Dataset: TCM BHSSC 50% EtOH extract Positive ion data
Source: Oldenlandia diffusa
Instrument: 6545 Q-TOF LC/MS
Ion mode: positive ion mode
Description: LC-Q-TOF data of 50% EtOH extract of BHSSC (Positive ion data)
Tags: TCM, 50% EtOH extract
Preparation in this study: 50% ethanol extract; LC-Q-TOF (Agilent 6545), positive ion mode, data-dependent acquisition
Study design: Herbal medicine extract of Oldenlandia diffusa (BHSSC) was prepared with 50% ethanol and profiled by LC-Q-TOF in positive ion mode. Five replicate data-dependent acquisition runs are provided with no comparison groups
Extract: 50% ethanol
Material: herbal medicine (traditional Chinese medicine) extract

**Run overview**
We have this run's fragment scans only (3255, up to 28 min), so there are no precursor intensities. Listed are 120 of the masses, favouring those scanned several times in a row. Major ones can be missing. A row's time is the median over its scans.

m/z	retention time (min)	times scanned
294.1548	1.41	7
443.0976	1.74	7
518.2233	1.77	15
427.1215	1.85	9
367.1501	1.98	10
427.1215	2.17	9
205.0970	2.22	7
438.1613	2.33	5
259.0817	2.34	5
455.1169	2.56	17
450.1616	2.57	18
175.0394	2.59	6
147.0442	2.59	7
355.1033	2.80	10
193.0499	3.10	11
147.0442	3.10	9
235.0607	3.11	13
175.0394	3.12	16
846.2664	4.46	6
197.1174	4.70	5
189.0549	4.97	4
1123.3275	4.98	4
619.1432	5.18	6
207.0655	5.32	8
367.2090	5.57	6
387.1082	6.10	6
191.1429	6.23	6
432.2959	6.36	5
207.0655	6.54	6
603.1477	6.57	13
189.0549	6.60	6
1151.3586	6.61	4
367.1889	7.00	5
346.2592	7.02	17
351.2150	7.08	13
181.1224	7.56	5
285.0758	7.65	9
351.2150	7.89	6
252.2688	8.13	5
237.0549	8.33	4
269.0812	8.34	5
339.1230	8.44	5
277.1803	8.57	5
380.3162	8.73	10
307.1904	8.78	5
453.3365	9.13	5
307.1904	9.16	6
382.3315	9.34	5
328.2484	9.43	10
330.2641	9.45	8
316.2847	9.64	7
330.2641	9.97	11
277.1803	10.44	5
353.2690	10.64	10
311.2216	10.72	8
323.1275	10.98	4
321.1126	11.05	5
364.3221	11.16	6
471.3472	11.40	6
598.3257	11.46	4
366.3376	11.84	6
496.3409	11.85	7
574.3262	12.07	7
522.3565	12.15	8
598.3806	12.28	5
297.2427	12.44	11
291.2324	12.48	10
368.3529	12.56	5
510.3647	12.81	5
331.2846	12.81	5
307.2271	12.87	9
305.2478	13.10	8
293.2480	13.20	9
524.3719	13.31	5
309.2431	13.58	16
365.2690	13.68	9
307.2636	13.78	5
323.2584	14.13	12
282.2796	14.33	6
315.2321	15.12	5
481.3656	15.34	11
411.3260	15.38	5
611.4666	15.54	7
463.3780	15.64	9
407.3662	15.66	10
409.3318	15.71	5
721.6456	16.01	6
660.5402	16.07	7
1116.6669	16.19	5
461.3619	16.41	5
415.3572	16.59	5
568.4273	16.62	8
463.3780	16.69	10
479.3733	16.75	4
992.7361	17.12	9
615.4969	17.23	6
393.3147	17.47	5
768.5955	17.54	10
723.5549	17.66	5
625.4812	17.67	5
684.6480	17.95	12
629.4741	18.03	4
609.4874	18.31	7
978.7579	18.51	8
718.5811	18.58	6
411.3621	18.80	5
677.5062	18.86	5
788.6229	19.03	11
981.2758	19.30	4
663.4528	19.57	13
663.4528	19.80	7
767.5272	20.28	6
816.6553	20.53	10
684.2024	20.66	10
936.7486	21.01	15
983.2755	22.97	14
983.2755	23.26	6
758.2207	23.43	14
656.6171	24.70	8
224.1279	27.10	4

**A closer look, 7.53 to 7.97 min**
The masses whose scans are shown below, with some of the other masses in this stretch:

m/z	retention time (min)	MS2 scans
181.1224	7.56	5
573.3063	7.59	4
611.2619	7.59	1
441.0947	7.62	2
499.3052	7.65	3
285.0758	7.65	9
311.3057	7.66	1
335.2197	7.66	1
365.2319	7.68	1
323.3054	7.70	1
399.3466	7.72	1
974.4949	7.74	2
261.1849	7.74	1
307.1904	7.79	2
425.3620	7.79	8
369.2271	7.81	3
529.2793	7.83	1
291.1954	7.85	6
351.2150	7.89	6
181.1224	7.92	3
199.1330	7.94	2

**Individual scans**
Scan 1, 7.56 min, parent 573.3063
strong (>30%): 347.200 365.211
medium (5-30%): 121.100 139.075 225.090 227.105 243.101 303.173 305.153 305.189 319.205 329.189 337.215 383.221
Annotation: C32H45O9+; most likely C32H44O9 as [M+H]+. No structure assigned. Estimated probability 0.99.
Peaks:
383.221 = C24H31O4+
365.211 = C24H29O3+
347.200 = C24H27O2+
337.215 = C23H29O2+
319.205 = C23H27O+
305.189 = C22H25O+
305.153 = C21H21O2+
303.173 = C22H23O+
243.101 = C15H15O3+
227.105 = C15H15O2+
225.090 = C15H13O2+
139.075 = C8H11O2+
Candidates for C32H44O9 [M+H]+, with the chance of each:
Ganoderic acid H, CC(=O)OC1C(=O)C2=C(C(=O)CC3C2(C)CCC(O)C3(C)C)C2(C)C(=O)CC(C(C)CC(=O)CC(C)C(=O)O)C12C (0.39)
none of these (0.61)

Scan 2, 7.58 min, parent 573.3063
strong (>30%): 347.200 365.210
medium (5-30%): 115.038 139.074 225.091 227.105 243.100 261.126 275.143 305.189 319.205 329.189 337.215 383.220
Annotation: C32H45O9+; most likely C32H44O9 as [M+H]+. No structure assigned. Estimated probability 0.99.
Peaks:
383.220 = C24H31O4+
365.210 = C24H29O3+
347.200 = C24H27O2+
337.215 = C23H29O2+
319.205 = C23H27O+
305.189 = C22H25O+
275.143 = C20H19O+
261.126 = C19H17O+
243.100 = C15H15O3+
227.105 = C15H15O2+
225.091 = C15H13O2+
139.074 = C8H11O2+
115.038 = C5H7O3+
Candidates for C32H44O9 [M+H]+, with the chance of each:
Ganoderic acid H, CC(=O)OC1C(=O)C2=C(C(=O)CC3C2(C)CCC(O)C3(C)C)C2(C)C(=O)CC(C(C)CC(=O)CC(C)C(=O)O)C12C (0.39)
none of these (0.61)

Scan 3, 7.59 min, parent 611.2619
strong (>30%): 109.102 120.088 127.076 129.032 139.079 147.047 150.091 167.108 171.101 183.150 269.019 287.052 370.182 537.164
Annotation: Appears at about the same time as scan 1, and together they fit one molecule, C32H44O9, as [M+H]+ there and [M+K]+ here. The ion is then C32H44KO9+.

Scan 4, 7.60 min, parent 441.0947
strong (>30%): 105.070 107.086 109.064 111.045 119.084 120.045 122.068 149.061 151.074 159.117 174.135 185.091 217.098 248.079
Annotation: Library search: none. No formula scored well. Low-mass fragments fit 159.117 C12H15+, 111.045 C6H7O2+, 107.086 C8H11+, 105.070 C8H9+.

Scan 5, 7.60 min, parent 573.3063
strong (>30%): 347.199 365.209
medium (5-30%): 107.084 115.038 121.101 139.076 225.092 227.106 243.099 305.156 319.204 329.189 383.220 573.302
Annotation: C32H45O9+; most likely C32H44O9 as [M+H]+. No structure assigned. Estimated probability 0.97.
Peaks:
573.302 = C32H45O9+ precursor
383.220 = C24H31O4+
365.209 = C24H29O3+
347.199 = C24H27O2+
319.204 = C23H27O+
243.099 = C15H15O3+
227.106 = C15H15O2+
115.038 = C5H7O3+
107.084 = C8H11+
Candidates for C32H44O9 [M+H]+, with the chance of each:
Ganoderic acid H, CC(=O)OC1C(=O)C2=C(C(=O)CC3C2(C)CCC(O)C3(C)C)C2(C)C(=O)CC(C(C)CC(=O)CC(C)C(=O)O)C12C (0.39)
none of these (0.61)

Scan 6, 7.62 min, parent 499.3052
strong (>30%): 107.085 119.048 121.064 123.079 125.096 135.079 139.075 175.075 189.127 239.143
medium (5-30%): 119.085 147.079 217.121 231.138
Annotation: Ion formula C30H43O6+; adduct and structure open. Estimated probability 1.00.
Peaks:
239.143 = C17H19O+
231.138 = C15H19O2+
217.121 = C14H17O2+
189.127 = C13H17O+
175.075 = C11H11O2+
147.079 = C10H11O+
139.075 = C8H11O2+
125.096 = C8H13O+
123.079 = C8H11O+
121.064 = C8H9O+
119.085 = C9H11+
119.048 = C8H7O+
107.085 = C8H11+

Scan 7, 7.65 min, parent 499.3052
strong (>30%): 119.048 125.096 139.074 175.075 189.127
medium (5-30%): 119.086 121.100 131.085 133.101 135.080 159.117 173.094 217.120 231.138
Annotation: Ion formula C30H43O6+; adduct and structure open. Estimated probability 1.00.
Peaks:
231.138 = C15H19O2+
217.120 = C14H17O2+
189.127 = C13H17O+
175.075 = C11H11O2+
159.117 = C12H15+
139.074 = C8H11O2+
135.080 = C9H11O+
131.085 = C10H11+
125.096 = C8H13O+
119.086 = C9H11+
119.048 = C8H7O+

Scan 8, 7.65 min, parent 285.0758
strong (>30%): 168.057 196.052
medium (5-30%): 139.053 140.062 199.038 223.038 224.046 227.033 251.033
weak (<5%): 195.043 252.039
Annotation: C16H13O5+; most likely C16H12O5 as [M+H]+. No structure assigned. Estimated probability 0.99.
Peaks:
227.033 = C13H7O4+
199.038 = C12H7O3+
196.052 = C13H8O2+•
168.057 = C12H8O+•
140.062 = C11H8+•
139.053 = C11H7+

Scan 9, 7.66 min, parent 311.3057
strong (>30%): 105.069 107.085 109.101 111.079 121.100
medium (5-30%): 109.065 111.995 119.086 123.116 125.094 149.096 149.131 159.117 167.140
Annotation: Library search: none. No formula scored well. Low-mass fragments fit 123.116 C9H15+, 109.101 C8H13+, 109.065 C7H9O+, 107.085 C8H11+, 105.069 C8H9+.

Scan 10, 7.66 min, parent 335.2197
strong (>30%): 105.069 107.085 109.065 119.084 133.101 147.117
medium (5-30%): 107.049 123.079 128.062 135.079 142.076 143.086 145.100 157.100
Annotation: Best ion formula, uncertain: C18H32NaO4+. Estimated probability 0.58.
Peaks:
157.100 = C12H13+
147.117 = C11H15+
145.100 = C11H13+
143.086 = C11H11+
128.062 = C10H8+•
109.065 = C7H9O+
107.085 = C8H11+
107.049 = C7H7O+
105.069 = C8H9+

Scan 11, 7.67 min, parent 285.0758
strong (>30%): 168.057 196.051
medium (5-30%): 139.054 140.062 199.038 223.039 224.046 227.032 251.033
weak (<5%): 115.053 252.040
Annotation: C16H13O5+; most likely C16H12O5 as [M+H]+. No structure assigned. Estimated probability 1.00.
Peaks:
227.032 = C13H7O4+
199.038 = C12H7O3+
196.051 = C13H8O2+•
168.057 = C12H8O+•
140.062 = C11H8+•
139.054 = C11H7+

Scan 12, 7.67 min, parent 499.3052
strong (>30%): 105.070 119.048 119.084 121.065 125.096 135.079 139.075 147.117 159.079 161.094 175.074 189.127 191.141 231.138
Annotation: [M+H-H2O]+ of C30H44O7; best candidate, uncertain: Ganoderic acid A, CC(CC(=O)CC(C)C1CC(O)C2(C)C3=C(C(=O)CC12C)C1(C)CCC(=O)C(C)(C)C1CC3O)C(=O)O. Estimated probability 0.58. Class: Prenol lipids.
Peaks:
231.138 = C15H19O2+
191.141 = C13H19O+
189.127 = C13H17O+
175.074 = C11H11O2+
147.117 = C11H15+
139.075 = C8H11O2+
135.079 = C9H11O+
125.096 = C8H13O+
121.065 = C8H9O+
119.084 = C9H11+
119.048 = C8H7O+
105.070 = C8H9+
Candidates for C30H44O7 [M+H-H2O]+, with the chance of each:
Ganoderic acid A, CC(CC(=O)CC(C)C1CC(O)C2(C)C3=C(C(=O)CC12C)C1(C)CCC(=O)C(C)(C)C1CC3O)C(=O)O (0.58)
none of these (0.42)

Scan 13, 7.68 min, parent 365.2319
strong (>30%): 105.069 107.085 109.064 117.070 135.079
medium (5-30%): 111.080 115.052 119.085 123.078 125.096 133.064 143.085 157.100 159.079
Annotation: C21H33O5+; most likely C21H32O5 as [M+H]+. No structure assigned. Estimated probability 0.82.
Peaks:
157.100 = C12H13+
143.085 = C11H11+
133.064 = C9H9O+
125.096 = C8H13O+
119.085 = C9H11+
117.070 = C9H9+
111.080 = C7H11O+
109.064 = C7H9O+
107.085 = C8H11+
105.069 = C8H9+
Candidates for C21H32O5 [M+H]+, with the chance of each:
20alpha-Dihydrocortisol, CC12CCC(=O)C=C1CCC1C2C(O)CC2(C)C1CCC2(O)C(O)CO (0.15)
CC12C=CC(=O)CC1CCC1C2C(O)CC2(C)C1CCC2(O)C(O)CO (0.06)
C=C(C(=O)OC)C1CCC(C)(O)C(=O)CCC(C)=CCCC2(C)OC2C1 (0.04)
none of these (0.75)

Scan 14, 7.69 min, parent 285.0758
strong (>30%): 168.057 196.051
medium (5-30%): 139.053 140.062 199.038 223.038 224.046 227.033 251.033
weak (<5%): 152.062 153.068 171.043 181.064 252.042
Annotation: C16H13O5+; most likely C16H12O5 as [M+H]+. No structure assigned. Estimated probability 0.99.
Peaks:
227.033 = C13H7O4+
199.038 = C12H7O3+
196.051 = C13H8O2+•
181.064 = C13H9O+
168.057 = C12H8O+•
140.062 = C11H8+•
139.053 = C11H7+

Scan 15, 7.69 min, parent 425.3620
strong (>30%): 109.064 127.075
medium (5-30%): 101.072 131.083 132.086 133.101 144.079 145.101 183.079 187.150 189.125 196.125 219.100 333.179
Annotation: C26H49O4+; most likely C26H48O4 as [M+H]+. No structure assigned. Estimated probability 0.71.
Peaks:
145.101 = C11H13+
127.075 = C7H11O2+
109.064 = C7H9O+
Candidates for C26H48O4 [M+H]+, with the chance of each:
DINCH, CC(C)CCCCCCOC(=O)C1CCCCC1C(=O)OCCCCCCC(C)C (0.14)
dinonyl cyclohexane-1,2-dicarboxylate, CCCCCCCCCOC(=O)C1CCCCC1C(=O)OCCCCCCCCC (0.05)
none of these (0.81)

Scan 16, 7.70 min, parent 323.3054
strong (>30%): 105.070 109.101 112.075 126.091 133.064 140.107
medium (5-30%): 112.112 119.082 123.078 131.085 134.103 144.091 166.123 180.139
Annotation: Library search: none. Formula candidates: C20H39N2O+, score 0.22. Low-mass fragments fit 166.123 C10H16NO+, 140.107 C8H14NO+, 112.112 C7H14N+, 109.101 C8H13+, 105.070 C8H9+.

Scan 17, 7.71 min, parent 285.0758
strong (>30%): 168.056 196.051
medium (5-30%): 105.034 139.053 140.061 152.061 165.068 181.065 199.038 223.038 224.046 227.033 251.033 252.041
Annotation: C16H13O5+; most likely C16H12O5 as [M+H]+. No structure assigned. Estimated probability 0.97.
Peaks:
227.033 = C13H7O4+
224.046 = C14H8O3+•
199.038 = C12H7O3+
196.051 = C13H8O2+•
181.065 = C13H9O+
168.056 = C12H8O+•
165.068 = C13H9+
152.061 = C12H8+•
140.061 = C11H8+•
139.053 = C11H7+
105.034 = C7H5O+

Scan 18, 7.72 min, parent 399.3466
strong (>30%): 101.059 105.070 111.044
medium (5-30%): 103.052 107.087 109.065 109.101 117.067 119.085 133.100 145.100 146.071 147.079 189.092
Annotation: Best ion formula, uncertain: C24H47O4+. Estimated probability 0.75.
Peaks:
147.079 = C10H11O+
119.085 = C9H11+
111.044 = C6H7O2+
109.101 = C8H13+
109.065 = C7H9O+
105.070 = C8H9+
101.059 = C5H9O2+

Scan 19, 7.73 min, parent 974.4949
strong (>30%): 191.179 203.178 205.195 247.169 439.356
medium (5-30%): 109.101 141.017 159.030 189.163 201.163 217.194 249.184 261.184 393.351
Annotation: Betavulgaroside III, CC1(C)CCC2(C(=O)OC3OC(CO)C(O)C(O)C3O)CCC3(C)C(=CCC4C5(C)CCC(OC6OC(C(=O)O)C(O)C(OC(OCC(=O)O)C(O)C(=O)O)C6O)C(C)(C)C5CCC43C)C2C1 or a close isomer (C47H72O20, [M+NH4]+). Estimated probability 0.91. Class: Prenol lipids.
Peaks:
439.356 = C30H47O2+
393.351 = C29H45+
261.184 = C17H25O2+
249.184 = C16H25O2+
247.169 = C16H23O2+
217.194 = C16H25+
205.195 = C15H25+
203.178 = C15H23+
201.163 = C15H21+
191.179 = C14H23+
189.163 = C14H21+
109.101 = C8H13+
Candidates for C47H72O20 [M+NH4]+, with the chance of each:
Betavulgaroside III, CC1(C)CCC2(C(=O)OC3OC(CO)C(O)C(O)C3O)CCC3(C)C(=CCC4C5(C)CCC(OC6OC(C(=O)O)C(O)C(OC(OCC(=O)O)C(O)C(=O)O)C6O)C(C)(C)C5CCC43C)C2C1 (0.20)
none of these (0.80)

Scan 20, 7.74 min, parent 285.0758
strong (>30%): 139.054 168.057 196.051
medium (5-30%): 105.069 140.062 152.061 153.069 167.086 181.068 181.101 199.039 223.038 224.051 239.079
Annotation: C16H13O5+; most likely C16H12O5 as [M+H]+. No structure assigned. Estimated probability 0.94.
Peaks:
199.039 = C12H7O3+
196.051 = C13H8O2+•
168.057 = C12H8O+•
153.069 = C12H9+
152.061 = C12H8+•
140.062 = C11H8+•
139.054 = C11H7+
105.069 = C8H9+

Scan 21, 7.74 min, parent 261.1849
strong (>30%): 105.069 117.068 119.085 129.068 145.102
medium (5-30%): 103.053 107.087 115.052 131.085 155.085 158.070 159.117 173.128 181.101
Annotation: Ion formula C17H25O2+; adduct and structure open. Much of the strong signal is not assigned to this ion.

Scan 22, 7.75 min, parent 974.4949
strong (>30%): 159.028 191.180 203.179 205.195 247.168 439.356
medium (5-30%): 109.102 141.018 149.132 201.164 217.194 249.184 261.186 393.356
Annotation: Betavulgaroside III, CC1(C)CCC2(C(=O)OC3OC(CO)C(O)C(O)C3O)CCC3(C)C(=CCC4C5(C)CCC(OC6OC(C(=O)O)C(O)C(OC(OCC(=O)O)C(O)C(=O)O)C6O)C(C)(C)C5CCC43C)C2C1 or a close isomer (C47H72O20, [M+NH4]+). Estimated probability 0.90. Class: Prenol lipids.
Peaks:
439.356 = C30H47O2+
249.184 = C16H25O2+
247.168 = C16H23O2+
217.194 = C16H25+
205.195 = C15H25+
203.179 = C15H23+
201.164 = C15H21+
191.180 = C14H23+
159.028 = C6H7O5+
149.132 = C11H17+
141.018 = C6H5O4+
109.102 = C8H13+
Candidates for C47H72O20 [M+NH4]+, with the chance of each:
Betavulgaroside III, CC1(C)CCC2(C(=O)OC3OC(CO)C(O)C(O)C3O)CCC3(C)C(=CCC4C5(C)CCC(OC6OC(C(=O)O)C(O)C(OC(OCC(=O)O)C(O)C(=O)O)C6O)C(C)(C)C5CCC43C)C2C1 (0.19)
none of these (0.81)

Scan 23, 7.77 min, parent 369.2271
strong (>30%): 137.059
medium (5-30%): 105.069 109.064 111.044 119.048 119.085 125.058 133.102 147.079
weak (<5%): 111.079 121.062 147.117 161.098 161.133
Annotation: Best ion formula, uncertain: C20H33O6+. Estimated probability 0.63.
Peaks:
147.117 = C11H15+
147.079 = C10H11O+
137.059 = C8H9O2+
125.058 = C7H9O2+
119.085 = C9H11+
119.048 = C8H7O+
111.044 = C6H7O2+
109.064 = C7H9O+
105.069 = C8H9+

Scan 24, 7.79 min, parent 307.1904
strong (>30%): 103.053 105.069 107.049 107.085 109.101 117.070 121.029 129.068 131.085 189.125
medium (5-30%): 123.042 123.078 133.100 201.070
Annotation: Ion formula C18H27O4+; adduct and structure open. Estimated probability 0.97.
Peaks:
131.085 = C10H11+
121.029 = C7H5O2+
117.070 = C9H9+
109.101 = C8H13+
107.085 = C8H11+
107.049 = C7H7O+
105.069 = C8H9+
103.053 = C8H7+

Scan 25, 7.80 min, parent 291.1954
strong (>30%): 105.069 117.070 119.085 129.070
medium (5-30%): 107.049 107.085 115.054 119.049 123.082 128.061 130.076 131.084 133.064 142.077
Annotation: Ion formula C18H27O3+; adduct and structure open. Estimated probability 1.00.
Peaks:
142.077 = C11H10+•
133.064 = C9H9O+
129.070 = C10H9+
128.061 = C10H8+•
119.085 = C9H11+
119.049 = C8H7O+
117.070 = C9H9+
115.054 = C9H7+
107.085 = C8H11+
107.049 = C7H7O+
105.069 = C8H9+
Candidates for C18H26O3 [M+H]+, with the chance of each:
CCC=CC=C1C(=O)C=CC1CCCCCCCC(=O)O (0.13)
none of these (0.87)

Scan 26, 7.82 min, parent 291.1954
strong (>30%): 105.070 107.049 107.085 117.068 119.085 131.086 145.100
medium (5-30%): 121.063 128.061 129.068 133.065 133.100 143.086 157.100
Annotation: Ion formula C18H27O3+; adduct and structure open. Estimated probability 1.00.
Peaks:
157.100 = C12H13+
145.100 = C11H13+
143.086 = C11H11+
133.065 = C9H9O+
131.086 = C10H11+
128.061 = C10H8+•
119.085 = C9H11+
107.085 = C8H11+
107.049 = C7H7O+
105.070 = C8H9+
Candidates for C18H26O3 [M+H]+, with the chance of each:
CCC=CC=C1C(=O)C=CC1CCCCCCCC(=O)O (0.13)
none of these (0.87)

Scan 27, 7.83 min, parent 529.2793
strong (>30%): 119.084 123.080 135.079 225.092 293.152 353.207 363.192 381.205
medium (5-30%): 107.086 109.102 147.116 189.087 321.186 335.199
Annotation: Ion formula C30H41O8+; adduct and structure open.

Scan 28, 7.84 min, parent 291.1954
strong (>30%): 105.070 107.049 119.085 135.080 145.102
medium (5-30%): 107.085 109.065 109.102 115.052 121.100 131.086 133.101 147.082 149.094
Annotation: Ion formula C18H27O3+; adduct and structure open. Estimated probability 1.00.
Peaks:
145.102 = C11H13+
135.080 = C9H11O+
119.085 = C9H11+
109.102 = C8H13+
109.065 = C7H9O+
107.085 = C8H11+
107.049 = C7H7O+
105.070 = C8H9+
Candidates for C18H26O3 [M+H]+, with the chance of each:
CCC=CC=C1C(=O)C=CC1CCCCCCCC(=O)O (0.13)
none of these (0.87)

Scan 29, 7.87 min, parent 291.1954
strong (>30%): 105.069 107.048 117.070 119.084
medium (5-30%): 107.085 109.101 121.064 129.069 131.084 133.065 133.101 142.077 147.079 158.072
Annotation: Ion formula C18H27O3+; adduct and structure open. Estimated probability 1.00.
Peaks:
158.072 = C11H10O+•
147.079 = C10H11O+
142.077 = C11H10+•
133.065 = C9H9O+
131.084 = C10H11+
129.069 = C10H9+
121.064 = C8H9O+
117.070 = C9H9+
109.101 = C8H13+
107.085 = C8H11+
107.048 = C7H7O+
105.069 = C8H9+
Candidates for C18H26O3 [M+H]+, with the chance of each:
CCC=CC=C1C(=O)C=CC1CCCCCCCC(=O)O (0.13)
none of these (0.87)

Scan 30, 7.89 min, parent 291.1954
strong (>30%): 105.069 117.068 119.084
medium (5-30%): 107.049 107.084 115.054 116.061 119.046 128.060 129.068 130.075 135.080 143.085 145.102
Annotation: Ion formula C18H27O3+; adduct and structure open. Estimated probability 1.00.
Peaks:
145.102 = C11H13+
143.085 = C11H11+
135.080 = C9H11O+
119.084 = C9H11+
116.061 = C9H8+•
115.054 = C9H7+
107.084 = C8H11+
107.049 = C7H7O+
105.069 = C8H9+
Candidates for C18H26O3 [M+H]+, with the chance of each:
CCC=CC=C1C(=O)C=CC1CCCCCCCC(=O)O (0.13)
none of these (0.87)

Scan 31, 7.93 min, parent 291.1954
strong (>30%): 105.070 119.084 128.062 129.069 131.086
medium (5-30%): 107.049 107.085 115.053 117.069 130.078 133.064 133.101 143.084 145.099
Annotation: Ion formula C18H27O3+; adduct and structure open. Estimated probability 1.00.
Peaks:
133.064 = C9H9O+
131.086 = C10H11+
130.078 = C10H10+•
129.069 = C10H9+
128.062 = C10H8+•
119.084 = C9H11+
117.069 = C9H9+
115.053 = C9H7+
107.085 = C8H11+
107.049 = C7H7O+
105.070 = C8H9+
Candidates for C18H26O3 [M+H]+, with the chance of each:
CCC=CC=C1C(=O)C=CC1CCCCCCCC(=O)O (0.13)
none of these (0.87)

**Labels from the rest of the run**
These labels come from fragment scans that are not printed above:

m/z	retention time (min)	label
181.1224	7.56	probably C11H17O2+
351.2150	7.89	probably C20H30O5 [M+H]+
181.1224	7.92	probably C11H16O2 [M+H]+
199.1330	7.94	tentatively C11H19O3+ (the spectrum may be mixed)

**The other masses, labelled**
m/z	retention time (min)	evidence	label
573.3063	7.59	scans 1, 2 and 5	probably C32H44O9 [M+H]+
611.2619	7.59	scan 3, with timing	probably [M+K]+ of the molecule that gives 573.3063 (C32H44O9)
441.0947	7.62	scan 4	unknown
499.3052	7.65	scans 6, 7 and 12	tentatively Ganoderic acid A, C30H44O7 [M+H-H2O]+
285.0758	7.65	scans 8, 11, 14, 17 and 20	probably C16H12O5 [M+H]+
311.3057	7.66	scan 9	unknown
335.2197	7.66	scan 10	tentatively C18H32NaO4+
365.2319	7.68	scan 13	probably C21H32O5 [M+H]+
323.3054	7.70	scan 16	unknown
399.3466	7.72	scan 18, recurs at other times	tentatively C24H47O4+ (perhaps background, or a peak's tail)
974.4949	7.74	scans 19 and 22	Betavulgaroside III or an isomer, C47H72O20 [M+NH4]+
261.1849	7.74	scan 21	probably C17H25O2+ (the spectrum may be mixed)
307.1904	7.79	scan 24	C18H27O4+
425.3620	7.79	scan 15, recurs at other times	probably C26H48O4 [M+H]+ (perhaps background, or a peak's tail)
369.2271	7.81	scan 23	tentatively C20H33O6+
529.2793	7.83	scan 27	probably C30H41O8+
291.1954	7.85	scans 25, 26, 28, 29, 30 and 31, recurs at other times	C18H27O3+ (perhaps background, or a peak's tail)

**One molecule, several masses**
- At 7.59 min, 2 masses probably come from one molecule, C32H44O9: 573.3063 [M+H]+ and 611.2619 [M+K]+.